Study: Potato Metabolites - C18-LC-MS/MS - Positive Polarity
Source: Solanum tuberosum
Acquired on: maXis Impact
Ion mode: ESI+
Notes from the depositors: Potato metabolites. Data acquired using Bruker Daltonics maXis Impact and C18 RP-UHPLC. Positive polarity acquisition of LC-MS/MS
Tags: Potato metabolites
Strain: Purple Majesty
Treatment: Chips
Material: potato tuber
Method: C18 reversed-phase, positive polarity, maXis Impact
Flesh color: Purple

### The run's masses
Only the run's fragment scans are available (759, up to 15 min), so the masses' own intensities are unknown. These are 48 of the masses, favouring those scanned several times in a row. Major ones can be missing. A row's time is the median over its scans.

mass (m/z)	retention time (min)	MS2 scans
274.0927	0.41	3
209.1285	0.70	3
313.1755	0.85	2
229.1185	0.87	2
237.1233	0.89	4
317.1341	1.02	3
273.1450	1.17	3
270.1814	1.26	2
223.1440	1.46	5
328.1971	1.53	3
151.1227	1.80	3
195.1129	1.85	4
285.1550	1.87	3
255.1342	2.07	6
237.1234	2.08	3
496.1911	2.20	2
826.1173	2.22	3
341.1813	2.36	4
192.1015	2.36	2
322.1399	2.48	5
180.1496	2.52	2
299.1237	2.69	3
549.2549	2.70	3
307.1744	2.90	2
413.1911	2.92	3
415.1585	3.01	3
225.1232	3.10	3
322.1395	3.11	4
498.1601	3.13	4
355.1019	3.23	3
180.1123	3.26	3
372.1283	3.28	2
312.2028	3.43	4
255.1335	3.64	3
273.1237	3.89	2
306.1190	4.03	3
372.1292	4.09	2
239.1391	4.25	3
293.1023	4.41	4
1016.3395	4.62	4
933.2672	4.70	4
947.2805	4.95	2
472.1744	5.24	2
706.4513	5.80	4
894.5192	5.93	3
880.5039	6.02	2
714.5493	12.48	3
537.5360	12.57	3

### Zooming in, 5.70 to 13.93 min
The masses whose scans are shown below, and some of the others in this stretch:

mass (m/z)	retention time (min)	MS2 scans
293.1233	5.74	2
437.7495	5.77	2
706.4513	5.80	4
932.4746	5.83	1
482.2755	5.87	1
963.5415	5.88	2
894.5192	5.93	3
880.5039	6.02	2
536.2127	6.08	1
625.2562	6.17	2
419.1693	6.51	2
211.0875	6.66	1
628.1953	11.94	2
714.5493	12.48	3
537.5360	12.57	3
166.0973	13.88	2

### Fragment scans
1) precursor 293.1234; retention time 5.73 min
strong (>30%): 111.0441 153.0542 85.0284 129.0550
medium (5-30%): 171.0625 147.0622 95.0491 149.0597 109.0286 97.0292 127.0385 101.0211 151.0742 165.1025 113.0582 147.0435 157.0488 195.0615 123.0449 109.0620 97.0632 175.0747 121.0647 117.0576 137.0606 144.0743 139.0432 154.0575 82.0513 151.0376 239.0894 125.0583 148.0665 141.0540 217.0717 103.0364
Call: Ion formula C12H21O8+; adduct and structure open. Confidence 1.00.
Peak assignments:
85.0284: C4H5O2+
95.0491: C6H7O+
97.0292: C5H5O2+
109.0286: C6H5O2+
111.0441: C6H7O2+
121.0647: C8H9O+
123.0449: C7H7O2+
127.0385: C6H7O3+
129.0550: C6H9O3+
137.0606: C8H9O2+
141.0540: C7H9O3+
147.0435: C9H7O2+
149.0597: C9H9O2+
151.0376: C8H7O3+
151.0742: C9H11O2+
153.0542: C8H9O3+
157.0488: C7H9O4+
175.0747: C11H11O2+
217.0717: C9H13O6+ (loss of C3H8O2)
239.0894: C12H15O5+ (loss of 3 H2O)

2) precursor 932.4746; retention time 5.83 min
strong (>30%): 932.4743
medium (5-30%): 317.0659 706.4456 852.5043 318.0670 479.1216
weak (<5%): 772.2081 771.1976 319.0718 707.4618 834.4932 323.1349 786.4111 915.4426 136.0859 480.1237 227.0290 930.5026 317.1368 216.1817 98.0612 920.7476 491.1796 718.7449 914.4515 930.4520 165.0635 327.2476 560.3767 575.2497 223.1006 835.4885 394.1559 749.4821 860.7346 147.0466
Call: Neutral losses: NH3 to 915.4426, HPO3 to 852.5043, H3PO4 to 834.4932. Low-mass fragments fit 98.0612 C5H8NO+.

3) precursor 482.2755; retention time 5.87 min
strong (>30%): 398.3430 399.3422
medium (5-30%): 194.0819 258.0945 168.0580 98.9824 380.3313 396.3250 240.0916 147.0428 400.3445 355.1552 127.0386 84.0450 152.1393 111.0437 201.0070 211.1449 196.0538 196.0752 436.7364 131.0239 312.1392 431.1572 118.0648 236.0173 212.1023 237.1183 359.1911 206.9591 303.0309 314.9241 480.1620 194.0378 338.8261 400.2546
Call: Low-mass fragments fit 118.0648 C8H8N+, 84.0450 C4H6NO+.

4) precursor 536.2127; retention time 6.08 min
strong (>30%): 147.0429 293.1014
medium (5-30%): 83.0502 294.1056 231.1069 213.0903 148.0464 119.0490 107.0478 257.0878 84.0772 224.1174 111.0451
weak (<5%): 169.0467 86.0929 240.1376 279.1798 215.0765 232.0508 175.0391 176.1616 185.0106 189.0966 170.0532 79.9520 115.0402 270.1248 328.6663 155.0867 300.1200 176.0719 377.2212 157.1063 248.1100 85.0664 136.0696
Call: Tentative composition C26H34NO11+. Confidence 0.67.
Peak assignments:
83.0502: C5H7O+
107.0478: C7H7O+
111.0451: C6H7O2+
119.0490: C8H7O+
147.0429: C9H7O2+
175.0391: C10H7O3+
213.0903: C14H13O2+
215.0765: C6H15O8+
240.1376: C16H18NO+
257.0878: C8H17O9+
279.1798: C13H27O6+
293.1014: C15H17O6+

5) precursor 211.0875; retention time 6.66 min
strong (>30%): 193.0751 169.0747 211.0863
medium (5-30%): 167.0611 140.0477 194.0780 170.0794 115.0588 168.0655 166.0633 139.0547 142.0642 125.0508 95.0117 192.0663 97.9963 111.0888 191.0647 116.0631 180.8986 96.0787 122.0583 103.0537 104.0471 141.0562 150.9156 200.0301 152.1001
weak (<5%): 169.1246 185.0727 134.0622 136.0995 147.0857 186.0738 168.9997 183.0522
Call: [M+H]+ of C13H10N2O, probably 1-acetyl beta carboline, CC(=O)c1nccc2c1[nH]c1ccccc12. Confidence 0.88. Likely class: Harmala alkaloids. This scan alone may not settle the call.
Peak assignments:
103.0537: C8H7+
139.0547: C11H7+ (loss of C2H4N2O)
142.0642: C10H8N+ (loss of C3H3NO)
167.0611: C11H7N2+ (loss of C2H4O)
169.0747: C11H9N2+ (loss of C2H2O)
193.0751: C13H9N2+ (loss of H2O)
211.0863: precursor
Chance of each structure for C13H10N2O [M+H]+:
1-acetyl beta carboline, CC(=O)c1nccc2c1[nH]c1ccccc12: 88%
other: 12%

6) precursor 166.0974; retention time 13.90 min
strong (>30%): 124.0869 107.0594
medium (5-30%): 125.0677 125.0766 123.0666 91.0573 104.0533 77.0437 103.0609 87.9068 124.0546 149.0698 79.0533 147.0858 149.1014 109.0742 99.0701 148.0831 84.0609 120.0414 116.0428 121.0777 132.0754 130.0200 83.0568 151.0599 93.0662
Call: C8H12N3O+; most likely C8H11N3O as [M+H]+. No structure assigned. Confidence 0.92.
Peak assignments:
79.0533: C6H7+ (loss of C2H5N3O)
107.0594: C6H7N2+ (loss of C2H5NO)
123.0666: C7H9NO+•
124.0869: C6H10N3+ (loss of C2H2O)
149.0698: C8H9N2O+ (loss of NH3)
Chance of each structure for C8H11N3O [M+H]+:
CC(=O)Nc1ccc(C)c(N)n1 (in silico): 4%
CC(=O)Nc1nc(N)ccc1C (in silico): 4%
CC(=O)Nc1c(N)cccc1N (in silico): 3%
other: 89%

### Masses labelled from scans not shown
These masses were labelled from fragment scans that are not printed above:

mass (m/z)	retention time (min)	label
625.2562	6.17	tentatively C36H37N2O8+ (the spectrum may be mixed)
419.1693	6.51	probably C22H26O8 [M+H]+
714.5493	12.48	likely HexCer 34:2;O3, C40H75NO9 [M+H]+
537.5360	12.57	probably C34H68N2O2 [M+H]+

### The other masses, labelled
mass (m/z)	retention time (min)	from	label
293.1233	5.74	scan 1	C12H21O8+
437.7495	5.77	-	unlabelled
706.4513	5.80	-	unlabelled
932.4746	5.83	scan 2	unlabelled
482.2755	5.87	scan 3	unlabelled
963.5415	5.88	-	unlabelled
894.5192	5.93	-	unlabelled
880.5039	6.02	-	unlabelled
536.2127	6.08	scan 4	tentatively C26H34NO11+
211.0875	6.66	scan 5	likely 1-acetyl beta carboline, C13H10N2O [M+H]+
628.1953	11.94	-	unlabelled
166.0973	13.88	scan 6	probably C8H11N3O [M+H]+